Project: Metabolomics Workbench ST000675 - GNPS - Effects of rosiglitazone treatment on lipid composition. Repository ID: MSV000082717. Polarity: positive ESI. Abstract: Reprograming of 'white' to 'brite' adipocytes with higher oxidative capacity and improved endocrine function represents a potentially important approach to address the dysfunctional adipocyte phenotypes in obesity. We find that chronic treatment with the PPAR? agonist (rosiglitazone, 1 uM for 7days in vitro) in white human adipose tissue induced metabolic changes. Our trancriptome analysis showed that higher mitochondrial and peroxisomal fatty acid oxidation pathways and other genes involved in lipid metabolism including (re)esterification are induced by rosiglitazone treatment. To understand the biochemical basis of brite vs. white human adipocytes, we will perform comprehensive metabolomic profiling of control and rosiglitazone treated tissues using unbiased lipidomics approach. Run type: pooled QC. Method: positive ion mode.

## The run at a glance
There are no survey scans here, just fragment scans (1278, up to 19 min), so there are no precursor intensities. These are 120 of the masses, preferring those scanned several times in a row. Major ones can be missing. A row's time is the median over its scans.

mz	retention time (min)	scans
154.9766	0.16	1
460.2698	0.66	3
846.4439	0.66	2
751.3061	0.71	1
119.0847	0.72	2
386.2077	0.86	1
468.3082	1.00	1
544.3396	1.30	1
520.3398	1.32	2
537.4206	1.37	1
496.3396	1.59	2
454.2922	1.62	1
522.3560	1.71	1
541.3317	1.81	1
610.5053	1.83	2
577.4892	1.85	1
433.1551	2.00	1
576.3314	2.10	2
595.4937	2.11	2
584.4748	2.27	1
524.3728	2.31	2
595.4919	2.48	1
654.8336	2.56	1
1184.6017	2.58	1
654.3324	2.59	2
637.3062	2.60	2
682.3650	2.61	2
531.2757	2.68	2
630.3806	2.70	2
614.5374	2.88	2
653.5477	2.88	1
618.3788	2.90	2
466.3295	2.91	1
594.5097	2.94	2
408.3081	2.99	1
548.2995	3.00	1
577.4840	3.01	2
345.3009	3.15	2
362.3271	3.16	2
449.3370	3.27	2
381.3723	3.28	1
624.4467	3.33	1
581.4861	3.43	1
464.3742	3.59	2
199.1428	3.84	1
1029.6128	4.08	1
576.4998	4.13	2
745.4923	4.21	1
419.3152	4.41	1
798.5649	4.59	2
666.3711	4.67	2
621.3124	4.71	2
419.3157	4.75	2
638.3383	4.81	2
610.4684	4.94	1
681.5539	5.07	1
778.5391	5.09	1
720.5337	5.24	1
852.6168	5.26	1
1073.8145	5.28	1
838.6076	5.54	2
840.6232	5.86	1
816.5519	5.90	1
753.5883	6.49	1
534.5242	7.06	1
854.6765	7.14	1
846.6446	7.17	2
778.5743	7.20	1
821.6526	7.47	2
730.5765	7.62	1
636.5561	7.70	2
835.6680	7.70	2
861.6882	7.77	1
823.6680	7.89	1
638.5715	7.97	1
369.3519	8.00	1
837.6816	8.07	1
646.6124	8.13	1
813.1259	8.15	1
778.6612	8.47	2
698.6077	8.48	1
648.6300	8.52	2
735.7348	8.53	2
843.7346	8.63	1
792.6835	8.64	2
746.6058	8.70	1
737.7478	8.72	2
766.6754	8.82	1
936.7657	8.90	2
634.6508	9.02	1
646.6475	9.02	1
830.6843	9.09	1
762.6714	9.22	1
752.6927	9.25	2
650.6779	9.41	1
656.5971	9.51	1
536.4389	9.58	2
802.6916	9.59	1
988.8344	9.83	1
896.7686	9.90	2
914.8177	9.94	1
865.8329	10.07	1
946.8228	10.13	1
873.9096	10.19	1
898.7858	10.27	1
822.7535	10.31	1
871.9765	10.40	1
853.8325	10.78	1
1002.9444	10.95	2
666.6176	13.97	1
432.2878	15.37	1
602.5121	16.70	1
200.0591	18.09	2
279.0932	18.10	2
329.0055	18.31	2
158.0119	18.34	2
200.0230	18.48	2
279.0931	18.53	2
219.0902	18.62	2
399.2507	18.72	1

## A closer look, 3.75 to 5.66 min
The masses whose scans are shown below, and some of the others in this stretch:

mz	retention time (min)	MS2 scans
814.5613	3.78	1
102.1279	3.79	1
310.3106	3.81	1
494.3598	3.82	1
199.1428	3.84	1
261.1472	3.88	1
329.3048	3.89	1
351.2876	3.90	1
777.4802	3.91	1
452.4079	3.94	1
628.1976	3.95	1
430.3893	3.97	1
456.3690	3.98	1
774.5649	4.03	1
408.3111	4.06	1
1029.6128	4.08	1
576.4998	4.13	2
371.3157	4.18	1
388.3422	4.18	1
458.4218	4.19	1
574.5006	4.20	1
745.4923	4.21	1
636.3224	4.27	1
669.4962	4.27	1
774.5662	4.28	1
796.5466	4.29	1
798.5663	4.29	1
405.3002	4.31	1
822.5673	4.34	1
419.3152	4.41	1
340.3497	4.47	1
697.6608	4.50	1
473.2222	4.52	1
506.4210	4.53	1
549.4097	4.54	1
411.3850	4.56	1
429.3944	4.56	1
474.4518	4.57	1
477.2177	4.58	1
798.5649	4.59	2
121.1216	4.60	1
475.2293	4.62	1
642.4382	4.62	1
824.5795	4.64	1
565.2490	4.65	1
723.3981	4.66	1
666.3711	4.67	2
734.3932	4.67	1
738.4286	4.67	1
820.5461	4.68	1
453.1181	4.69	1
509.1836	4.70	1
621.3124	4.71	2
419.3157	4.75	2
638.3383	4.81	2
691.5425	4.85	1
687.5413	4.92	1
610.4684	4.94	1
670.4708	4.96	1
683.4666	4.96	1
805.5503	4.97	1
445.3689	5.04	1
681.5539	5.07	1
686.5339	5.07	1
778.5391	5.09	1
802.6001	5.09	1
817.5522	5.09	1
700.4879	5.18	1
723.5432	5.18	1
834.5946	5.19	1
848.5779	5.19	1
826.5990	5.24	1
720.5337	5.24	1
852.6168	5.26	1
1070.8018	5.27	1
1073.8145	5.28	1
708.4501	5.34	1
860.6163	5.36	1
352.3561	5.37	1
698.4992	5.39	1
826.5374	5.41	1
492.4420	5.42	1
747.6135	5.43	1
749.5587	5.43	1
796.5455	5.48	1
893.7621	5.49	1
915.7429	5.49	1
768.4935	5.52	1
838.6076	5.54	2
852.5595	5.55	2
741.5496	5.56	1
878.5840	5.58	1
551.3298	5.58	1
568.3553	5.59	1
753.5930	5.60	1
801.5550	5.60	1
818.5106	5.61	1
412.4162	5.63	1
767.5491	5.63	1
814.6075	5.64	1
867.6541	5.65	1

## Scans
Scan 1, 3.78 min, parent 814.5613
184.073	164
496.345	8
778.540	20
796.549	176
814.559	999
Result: Ion formula probably C44H81NO10P+. (p = 0.83). Likely class: Glycerophospholipids.
Annotated peaks:
- 814.559: C44H81NO10P+ precursor
- 796.549: C44H79NO9P+
- 778.540: C44H77NO8P+
- 184.073: C5H15NO4P+

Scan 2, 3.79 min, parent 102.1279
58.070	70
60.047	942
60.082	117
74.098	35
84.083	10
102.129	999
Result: Ion formula probably C6H16N+.

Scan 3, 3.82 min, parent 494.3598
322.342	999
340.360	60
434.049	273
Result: Composition C25H53NO6P+; not identified further. A better scan would help confirm this.

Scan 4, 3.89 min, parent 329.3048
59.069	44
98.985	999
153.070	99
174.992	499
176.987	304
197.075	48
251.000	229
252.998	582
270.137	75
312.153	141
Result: C20H41O3+; most likely C20H40O3 as [M+H]+. No structure assigned. Much of the strong signal is not assigned to this ion.

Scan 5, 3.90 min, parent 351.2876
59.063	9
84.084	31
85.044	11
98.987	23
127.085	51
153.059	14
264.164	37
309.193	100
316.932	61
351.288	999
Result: Elutes with scan 4, and the two masses fit one molecule, C20H40O3, as [M+H]+ there and [M+Na]+ here. The ion is then C20H40NaO3+.

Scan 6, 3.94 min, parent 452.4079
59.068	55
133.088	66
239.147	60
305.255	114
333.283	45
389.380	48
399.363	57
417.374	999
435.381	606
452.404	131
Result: C28H54NO3+; most likely C28H50O3 as [M+NH4]+. No structure assigned. (p = 0.75).
Ranked candidates for C28H50O3 [M+NH4]+:
- 15-(5-nonylfuran-2-yl)pentadecanoic acid, CCCCCCCCCc1ccc(CCCCCCCCCCCCCCC(=O)O)o1, p=40%
- something else, p=60%
Annotated peaks:
- 435.381: C28H51O3+
- 417.374: C28H49O2+
- 399.363: C28H47O+
- 389.380: C27H49O+

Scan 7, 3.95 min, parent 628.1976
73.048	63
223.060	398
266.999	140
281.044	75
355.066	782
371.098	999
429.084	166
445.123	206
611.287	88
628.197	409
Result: Reads as siloxane background ion. (p = 0.95)

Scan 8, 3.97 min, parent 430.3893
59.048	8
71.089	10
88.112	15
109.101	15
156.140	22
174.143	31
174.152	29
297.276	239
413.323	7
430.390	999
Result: Composition C25H52NO4+; not identified further. A better scan would help confirm this.

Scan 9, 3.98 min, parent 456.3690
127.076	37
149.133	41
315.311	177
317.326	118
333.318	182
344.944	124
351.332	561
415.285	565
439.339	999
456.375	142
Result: Ion formula probably C26H50NO5+. A better scan would help confirm this.

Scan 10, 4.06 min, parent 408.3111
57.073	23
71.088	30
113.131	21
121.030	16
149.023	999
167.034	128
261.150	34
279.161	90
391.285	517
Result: C24H42NO4+; most likely C24H38O4 as [M+NH4]+. No structure assigned. (p = 0.87). Likely class: Benzene and substituted derivatives.
Annotated peaks:
- 391.285: C24H39O4+
- 279.161: C16H23O4+
- 167.034: C8H7O4+
- 149.023: C8H5O3+

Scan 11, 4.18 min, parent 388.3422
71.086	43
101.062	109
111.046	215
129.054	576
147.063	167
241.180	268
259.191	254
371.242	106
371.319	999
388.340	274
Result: Ion formula probably C22H46NO4+. Another ion of the same compound would help confirm this.

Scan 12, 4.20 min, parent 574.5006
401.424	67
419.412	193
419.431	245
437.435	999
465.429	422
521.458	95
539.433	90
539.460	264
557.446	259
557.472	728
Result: Ion formula probably C33H68NO6+. A better scan would help confirm this.

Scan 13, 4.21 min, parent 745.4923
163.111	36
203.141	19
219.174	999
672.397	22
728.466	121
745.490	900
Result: [M+NH4]+ of C44H61N3O6; best candidate, uncertain: CC(C)(C)c1cc(Cn2c(=O)n(Cc3cc(C(C)(C)C)c(O)c(C(C)(C)C)c3)c(=O)n(Cc3cc(C(C)(C)C)c(O)c(C(C)(C)C)c3)c2=O)ccc1O. (p = 0.67). Likely class: Benzene and substituted derivatives.
Ranked candidates for C44H61N3O6 [M+NH4]+:
- CC(C)(C)c1cc(Cn2c(=O)n(Cc3cc(C(C)(C)C)c(O)c(C(C)(C)C)c3)c(=O)n(Cc3cc(C(C)(C)C)c(O)c(C(C)(C)C)c3)c2=O)ccc1O, p=67%
- something else, p=33%
Annotated peaks:
- 745.490: C44H65N4O6+ precursor
- 728.466: C44H62N3O6+
- 219.174: C15H23O+

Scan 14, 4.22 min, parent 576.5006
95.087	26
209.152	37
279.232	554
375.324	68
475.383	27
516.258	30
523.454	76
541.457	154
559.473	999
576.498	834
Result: C36H66NO4+; most likely C36H62O4 as [M+NH4]+. No structure assigned. (p = 0.97). Likely class: Fatty Acyls.
Annotated peaks:
- 576.498: C36H66NO4+ precursor
- 559.473: C36H63O4+
- 523.454: C36H59O2+
- 375.324: C25H43O2+
- 279.232: C18H31O2+

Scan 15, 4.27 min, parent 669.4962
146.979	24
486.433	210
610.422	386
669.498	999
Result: Tentatively the lipid SM 30:1;O2 (C35H71N2O6P, [M+Na]+). (p = 0.54).
Annotated peaks:
- 669.498: C35H71N2NaO6P+ precursor
- 610.422: C32H62NNaO6P+

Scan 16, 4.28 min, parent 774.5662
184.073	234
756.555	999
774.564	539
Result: Likely the lipid PC 34:2;O (C42H80NO9P, [M+H]+). (p = 0.75).
Annotated peaks:
- 774.564: C42H81NO9P+ precursor
- 756.555: C42H79NO8P+
- 184.073: C5H15NO4P+

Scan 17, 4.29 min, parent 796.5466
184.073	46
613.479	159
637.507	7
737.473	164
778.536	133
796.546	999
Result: Elutes with scan 16, and together they fit one molecule, C42H80NO9P, as [M+H]+ there and [M+Na]+ here. Tentatively the lipid PC 34:2;O (C42H80NO9P, [M+Na]+). Another ion of the same compound would help confirm this. (p = 0.70).
Annotated peaks:
- 796.546: C42H80NNaO9P+ precursor
- 778.536: C42H78NNaO8P+
- 737.473: C39H71NaO9P+

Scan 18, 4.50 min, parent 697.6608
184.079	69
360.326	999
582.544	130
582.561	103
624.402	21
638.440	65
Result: Ion formula probably C44H86N2NaO2+. (p = 0.89).
Annotated peaks:
- 582.561: C38H73NNaO+

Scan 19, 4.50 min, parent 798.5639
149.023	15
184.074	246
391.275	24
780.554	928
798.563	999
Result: Ion formula probably C44H81NO9P+. (p = 0.53).
Annotated peaks:
- 798.563: C44H81NO9P+ precursor
- 780.554: C44H79NO8P+
- 184.074: C5H15NO4P+

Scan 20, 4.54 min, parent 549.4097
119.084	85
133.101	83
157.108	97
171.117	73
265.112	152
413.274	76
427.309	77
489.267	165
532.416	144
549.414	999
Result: Low-mass fragments fit 171.117 C13H15+, 133.101 C10H13+.

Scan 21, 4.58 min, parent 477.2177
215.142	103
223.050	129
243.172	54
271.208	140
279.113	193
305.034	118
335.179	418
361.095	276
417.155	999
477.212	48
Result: Tentative formulas, best first: C20H40NaO7P2+, score 0.09.

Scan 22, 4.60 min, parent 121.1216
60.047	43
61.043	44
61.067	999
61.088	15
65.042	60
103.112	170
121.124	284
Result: Possibly a dimer of the ion at 61.067. Precursor loses H2O to 103.112. Low-mass fragments fit 103.112 C6H15O+.

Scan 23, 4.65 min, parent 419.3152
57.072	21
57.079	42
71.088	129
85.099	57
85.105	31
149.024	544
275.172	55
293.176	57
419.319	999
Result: Ion formula probably C26H43O4+. This spectrum alone may not be enough to confirm it. (p = 0.74).
Ranked candidates for C26H42O4 [M+H]+:
- Diisononyl phthalate, CC(C)CCCCCCOC(=O)c1ccccc1C(=O)OCCCCCCC(C)C, p=19%
- Maxacalcitol, C=C1C(=CC=C2CCCC3(C)C2CCC3C(C)OCCC(C)(C)O)CC(O)CC1O, p=15%
- Bis(3,5,5-trimethylhexyl) phthalate, CC(CCOC(=O)c1ccccc1C(=O)OCCC(C)CC(C)(C)C)CC(C)(C)C, p=6%
- Dinonyl phthalate, CCCCCCCCCOC(=O)c1ccccc1C(=O)OCCCCCCCCC, p=4%
- something else, p=56%
Annotated peaks:
- 419.319: C26H43O4+ precursor
- 293.176: C17H25O4+
- 149.024: C8H5O3+

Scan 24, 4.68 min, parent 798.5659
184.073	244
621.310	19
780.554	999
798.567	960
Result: C44H81NO9P+; most likely C44H80NO9P as [M+H]+. No structure assigned. A better scan would help confirm this. (p = 0.70).
Annotated peaks:
- 798.567: C44H81NO9P+ precursor
- 780.554: C44H79NO8P+
- 184.073: C5H15NO4P+

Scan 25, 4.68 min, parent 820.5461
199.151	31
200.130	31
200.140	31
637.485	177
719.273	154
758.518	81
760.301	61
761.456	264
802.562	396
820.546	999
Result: Ion formula probably C44H80NNaO9P+. A better scan would help confirm this.

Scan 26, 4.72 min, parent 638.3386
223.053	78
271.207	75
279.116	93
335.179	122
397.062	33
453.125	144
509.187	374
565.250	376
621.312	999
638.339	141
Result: Ion formula probably C33H54NO7P2+. (p = 0.59).
Ranked candidates for C33H50O7P2 [M+NH4]+:
- CC(C)(C)c1ccc(OP2OCC3(CO2)COP(=O)(Oc2ccc(C(C)(C)C)cc2C(C)(C)C)OC3)c(C(C)(C)C)c1, p=38%
- something else, p=62%
Annotated peaks:
- 638.339: C33H54NO7P2+ precursor
- 621.312: C33H51O7P2+
- 565.250: C29H43O7P2+
- 509.187: C25H35O7P2+
- 453.125: C21H27O7P2+
- 271.207: C19H27O+

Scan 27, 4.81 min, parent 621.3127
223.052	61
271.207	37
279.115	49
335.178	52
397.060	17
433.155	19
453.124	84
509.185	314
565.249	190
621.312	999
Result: C33H51O7P2+; most likely C33H50O7P2 as [M+H]+. No structure assigned. (p = 0.94). Likely class: Benzene and substituted derivatives.
Annotated peaks:
- 621.312: C33H51O7P2+ precursor
- 565.249: C29H43O7P2+
- 509.185: C25H35O7P2+
- 453.124: C21H27O7P2+
- 433.155: C19H31O7P2+
- 397.060: C17H19O7P2+
- 271.207: C19H27O+
- 223.052: C11H12O3P+

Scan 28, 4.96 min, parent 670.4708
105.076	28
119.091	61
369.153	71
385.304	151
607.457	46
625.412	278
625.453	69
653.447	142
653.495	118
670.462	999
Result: Precursor loses NH3 to 653.447, CH3NO to 625.453, C2H7N to 625.412.

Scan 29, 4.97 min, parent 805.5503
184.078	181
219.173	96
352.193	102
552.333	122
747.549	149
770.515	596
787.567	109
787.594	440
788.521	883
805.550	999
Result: Precursor loses NH3 to 788.521, H2O + NH3 to 770.515.

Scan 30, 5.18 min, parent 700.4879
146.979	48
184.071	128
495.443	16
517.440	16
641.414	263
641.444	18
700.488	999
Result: Tentatively the lipid PC 28:0 (C36H72NO8P, [M+Na]+). (p = 0.51).
Annotated peaks:
- 700.488: C36H72NNaO8P+ precursor
- 641.414: C33H63NaO8P+

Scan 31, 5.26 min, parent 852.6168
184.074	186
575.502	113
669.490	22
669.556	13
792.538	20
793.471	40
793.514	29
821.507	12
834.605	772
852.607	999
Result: Tentatively the lipid PC 40:5;O (C48H86NO9P, [M+H]+). A better scan would help confirm this. (p = 0.64).
Annotated peaks:
- 852.607: C48H87NO9P+ precursor
- 834.605: C48H85NO8P+
- 575.502: C37H67O4+
- 184.074: C5H15NO4P+

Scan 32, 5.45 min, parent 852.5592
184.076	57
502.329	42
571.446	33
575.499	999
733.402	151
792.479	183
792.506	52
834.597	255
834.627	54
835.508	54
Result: Fragments are those of a phosphatidylinositol. Mass fits PI 34:2, C43H79O13P, as [M+NH4]+.
Annotated peaks:
- 792.506: C40H75NO12P+
- 792.479: C40H73O13P+•
- 502.329: C26H49NO6P+

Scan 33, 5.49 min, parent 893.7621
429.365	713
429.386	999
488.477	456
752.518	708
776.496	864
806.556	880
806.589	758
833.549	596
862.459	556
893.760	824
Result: Ion formula probably C58H101O6+. Another ion of the same compound would help confirm this.

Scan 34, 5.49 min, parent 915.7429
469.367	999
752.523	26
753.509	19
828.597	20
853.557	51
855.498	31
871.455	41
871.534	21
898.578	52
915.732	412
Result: Ion formula probably C58H100NaO6+. A better scan would help confirm this. (p = 0.73)

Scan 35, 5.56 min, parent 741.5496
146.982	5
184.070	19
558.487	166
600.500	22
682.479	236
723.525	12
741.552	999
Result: C39H79N2NaO7P+; most likely C39H79N2O7P as [M+Na]+. No structure assigned. (p = 0.97). Likely class: Sphingolipids.
Annotated peaks:
- 741.552: C39H79N2NaO7P+ precursor
- 682.479: C36H70NNaO7P+

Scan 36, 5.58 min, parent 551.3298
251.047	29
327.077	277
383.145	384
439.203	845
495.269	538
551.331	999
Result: [M+H]+ of C34H47O4P; best candidate, uncertain: bis(2,4-ditert-butylphenyl) phenyl phosphate, CC(C)(C)c1ccc(OP(=O)(Oc2ccccc2)Oc2ccc(C(C)(C)C)cc2C(C)(C)C)c(C(C)(C)C)c1. (p = 0.55). Likely class: Organic phosphoric acids and derivatives.
Ranked candidates for C34H47O4P [M+H]+:
- bis(2,4-ditert-butylphenyl) phenyl phosphate, CC(C)(C)c1ccc(OP(=O)(Oc2ccccc2)Oc2ccc(C(C)(C)C)cc2C(C)(C)C)c(C(C)(C)C)c1, p=55%
- something else, p=45%
Annotated peaks:
- 551.331: C34H48O4P+ precursor
- 495.269: C30H40O4P+
- 439.203: C26H32O4P+
- 327.077: C18H16O4P+

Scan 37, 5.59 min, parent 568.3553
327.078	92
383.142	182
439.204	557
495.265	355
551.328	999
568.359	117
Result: Appears at about the same time as scan 36, and together they fit one molecule, C34H47O4P, as [M+H]+ there and [M+NH4]+ here. That would make the ion C34H51NO4P+.
Ranked candidates for C34H47O4P [M+NH4]+:
- bis(2,4-ditert-butylphenyl) phenyl phosphate, CC(C)(C)c1ccc(OP(=O)(Oc2ccccc2)Oc2ccc(C(C)(C)C)cc2C(C)(C)C)c(C(C)(C)C)c1, p=22%
- CC(C)(C)c1ccc(OP(=O)(Oc2ccc(C(C)(C)C)cc2)Oc2ccc(C(C)(C)C)cc2C(C)(C)C)cc1 (in silico), p=12%
- something else, p=66%
Annotated peaks:
- 568.359: C34H51NO4P+ precursor
- 551.328: C34H48O4P+
- 495.265: C30H40O4P+
- 439.204: C26H32O4P+
- 383.142: C22H24O4P+
- 327.078: C18H16O4P+

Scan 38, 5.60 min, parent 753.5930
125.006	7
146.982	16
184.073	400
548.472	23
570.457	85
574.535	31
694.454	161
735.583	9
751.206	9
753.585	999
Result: C43H82N2O6P+; most likely C43H81N2O6P as [M+H]+. No structure assigned. (p = 0.82).
Annotated peaks:
- 753.585: C43H82N2O6P+ precursor
- 184.073: C5H15NO4P+

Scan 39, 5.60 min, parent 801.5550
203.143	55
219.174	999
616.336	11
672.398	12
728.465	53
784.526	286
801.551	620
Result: [M+NH4]+ of C48H69N3O6; best candidate, uncertain: Irganox 3114, CC(C)(C)c1cc(Cn2c(=O)n(Cc3cc(C(C)(C)C)c(O)c(C(C)(C)C)c3)c(=O)n(Cc3cc(C(C)(C)C)c(O)c(C(C)(C)C)c3)c2=O)cc(C(C)(C)C)c1O. (p = 0.66).
Ranked candidates for C48H69N3O6 [M+NH4]+:
- Irganox 3114, CC(C)(C)c1cc(Cn2c(=O)n(Cc3cc(C(C)(C)C)c(O)c(C(C)(C)C)c3)c(=O)n(Cc3cc(C(C)(C)C)c(O)c(C(C)(C)C)c3)c2=O)cc(C(C)(C)C)c1O, p=66%
- something else, p=34%
Annotated peaks:
- 801.551: C48H73N4O6+ precursor
- 784.526: C48H70N3O6+
- 728.465: C44H62N3O6+
- 203.143: C14H19O+

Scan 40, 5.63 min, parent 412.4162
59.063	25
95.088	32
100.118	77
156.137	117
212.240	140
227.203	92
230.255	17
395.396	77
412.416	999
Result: Composition C26H54NO2+; not identified further. A better scan would help confirm this.

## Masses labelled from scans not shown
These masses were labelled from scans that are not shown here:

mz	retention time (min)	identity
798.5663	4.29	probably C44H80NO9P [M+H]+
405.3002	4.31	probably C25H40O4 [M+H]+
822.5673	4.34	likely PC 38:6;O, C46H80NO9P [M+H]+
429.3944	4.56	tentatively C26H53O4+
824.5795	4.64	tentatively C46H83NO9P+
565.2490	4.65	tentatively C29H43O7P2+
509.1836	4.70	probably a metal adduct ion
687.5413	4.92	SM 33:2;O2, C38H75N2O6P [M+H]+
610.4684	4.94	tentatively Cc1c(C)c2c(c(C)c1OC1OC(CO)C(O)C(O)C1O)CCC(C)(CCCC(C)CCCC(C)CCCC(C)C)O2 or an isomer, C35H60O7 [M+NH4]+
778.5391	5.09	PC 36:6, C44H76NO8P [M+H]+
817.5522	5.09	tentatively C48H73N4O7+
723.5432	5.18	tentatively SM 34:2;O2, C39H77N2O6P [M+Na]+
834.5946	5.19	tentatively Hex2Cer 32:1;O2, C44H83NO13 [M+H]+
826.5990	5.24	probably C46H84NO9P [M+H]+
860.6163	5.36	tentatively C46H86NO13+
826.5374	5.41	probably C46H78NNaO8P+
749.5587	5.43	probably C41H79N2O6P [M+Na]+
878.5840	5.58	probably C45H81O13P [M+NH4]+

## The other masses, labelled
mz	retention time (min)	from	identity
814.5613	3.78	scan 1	tentatively C44H81NO10P+
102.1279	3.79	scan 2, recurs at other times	tentatively C6H16N+ (perhaps background, or a peak's tail)
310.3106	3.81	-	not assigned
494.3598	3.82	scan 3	probably C25H53NO6P+
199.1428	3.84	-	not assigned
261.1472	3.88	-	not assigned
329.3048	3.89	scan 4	probably C20H40O3 [M+H]+ (the spectrum may be mixed)
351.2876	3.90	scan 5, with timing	probably [M+Na]+ of the molecule that gives 329.3048 (C20H40O3)
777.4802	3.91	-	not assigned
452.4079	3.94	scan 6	probably C28H50O3 [M+NH4]+
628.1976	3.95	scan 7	probably a siloxane background ion
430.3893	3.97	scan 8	probably C25H52NO4+
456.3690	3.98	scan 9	tentatively C26H50NO5+
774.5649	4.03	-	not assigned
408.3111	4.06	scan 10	probably C24H38O4 [M+NH4]+
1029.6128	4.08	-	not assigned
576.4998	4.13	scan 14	probably C36H62O4 [M+NH4]+
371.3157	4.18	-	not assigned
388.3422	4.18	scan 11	tentatively C22H46NO4+
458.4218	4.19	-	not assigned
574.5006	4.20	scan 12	tentatively C33H68NO6+
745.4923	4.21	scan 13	tentatively CC(C)(C)c1cc(Cn2c(=O)n(Cc3cc(C(C)(C)C)c(O)c(C(C)(C)C)c3)c(=O)n(Cc3cc(C(C)(C)C)c(O)c(C(C)(C)C)c3)c2=O)ccc1O, C44H61N3O6 [M+NH4]+, usually a lab contaminant
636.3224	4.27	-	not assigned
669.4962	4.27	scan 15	tentatively SM 30:1;O2, C35H71N2O6P [M+Na]+
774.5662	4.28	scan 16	likely PC 34:2;O, C42H80NO9P [M+H]+
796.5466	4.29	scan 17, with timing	probably [M+Na]+ of the molecule that gives 774.5662 (likely PC 34:2;O)
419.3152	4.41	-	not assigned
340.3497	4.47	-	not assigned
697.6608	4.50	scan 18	tentatively C44H86N2NaO2+
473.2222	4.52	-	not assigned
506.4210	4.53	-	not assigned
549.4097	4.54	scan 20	not assigned
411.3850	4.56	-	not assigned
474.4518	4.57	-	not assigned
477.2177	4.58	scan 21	not assigned
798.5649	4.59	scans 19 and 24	probably C44H80NO9P [M+H]+
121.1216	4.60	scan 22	not assigned
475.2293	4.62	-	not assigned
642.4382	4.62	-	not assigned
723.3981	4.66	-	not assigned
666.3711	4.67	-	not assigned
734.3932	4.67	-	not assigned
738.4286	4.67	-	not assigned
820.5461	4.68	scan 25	tentatively C44H80NNaO9P+
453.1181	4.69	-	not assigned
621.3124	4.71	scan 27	probably C33H50O7P2 [M+H]+
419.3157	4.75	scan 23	tentatively C26H43O4+
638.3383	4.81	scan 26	tentatively C33H54NO7P2+
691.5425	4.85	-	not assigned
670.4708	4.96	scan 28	not assigned
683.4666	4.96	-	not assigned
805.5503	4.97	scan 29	not assigned
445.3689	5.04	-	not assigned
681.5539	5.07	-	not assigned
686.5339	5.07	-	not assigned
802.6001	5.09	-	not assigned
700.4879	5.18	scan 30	tentatively PC 28:0, C36H72NO8P [M+Na]+
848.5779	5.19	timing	probably [M+Na]+ of the molecule that gives 826.5990 (C46H84NO9P)
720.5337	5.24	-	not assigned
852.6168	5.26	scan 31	tentatively PC 40:5;O, C48H86NO9P [M+H]+
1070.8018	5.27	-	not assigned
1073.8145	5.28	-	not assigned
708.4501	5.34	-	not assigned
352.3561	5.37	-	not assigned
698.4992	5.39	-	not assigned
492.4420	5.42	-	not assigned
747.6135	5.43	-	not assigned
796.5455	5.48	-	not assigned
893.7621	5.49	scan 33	tentatively C58H101O6+
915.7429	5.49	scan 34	tentatively C58H100NaO6+
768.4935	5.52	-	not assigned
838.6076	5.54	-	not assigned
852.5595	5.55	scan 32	PI 34:2, C43H79O13P [M+NH4]+
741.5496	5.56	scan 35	probably C39H79N2O7P [M+Na]+
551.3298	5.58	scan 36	tentatively bis(2,4-ditert-butylphenyl) phenyl phosphate, C34H47O4P [M+H]+, usually a lab contaminant
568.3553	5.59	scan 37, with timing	probably [M+NH4]+ of the molecule that gives 551.3298 (tentatively bis(2,4-ditert-butylphenyl) phenyl phosphate), usually a lab contaminant
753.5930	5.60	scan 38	probably C43H81N2O6P [M+H]+
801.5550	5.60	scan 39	tentatively Irganox 3114, C48H69N3O6 [M+NH4]+, usually a lab contaminant
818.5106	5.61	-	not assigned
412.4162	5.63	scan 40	probably C26H54NO2+
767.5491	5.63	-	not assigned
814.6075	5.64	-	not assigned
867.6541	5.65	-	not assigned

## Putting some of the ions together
- At 3.89 min, 2 masses probably come from one molecule, C20H40O3: 329.3048 [M+H]+ and 351.2876 [M+Na]+.
- At 4.28 min, 2 masses probably come from one molecule, likely PC 34:2;O (C42H80NO9P): 774.5662 [M+H]+ and 796.5466 [M+Na]+.
- At 5.24 min, 2 masses probably come from one molecule, C46H84NO9P: 826.5990 [M+H]+ and 848.5779 [M+Na]+.
- At 5.58 min, 2 masses probably come from one molecule, tentatively bis(2,4-ditert-butylphenyl) phenyl phosphate (C34H47O4P), usually a lab contaminant: 551.3298 [M+H]+ and 568.3553 [M+NH4]+.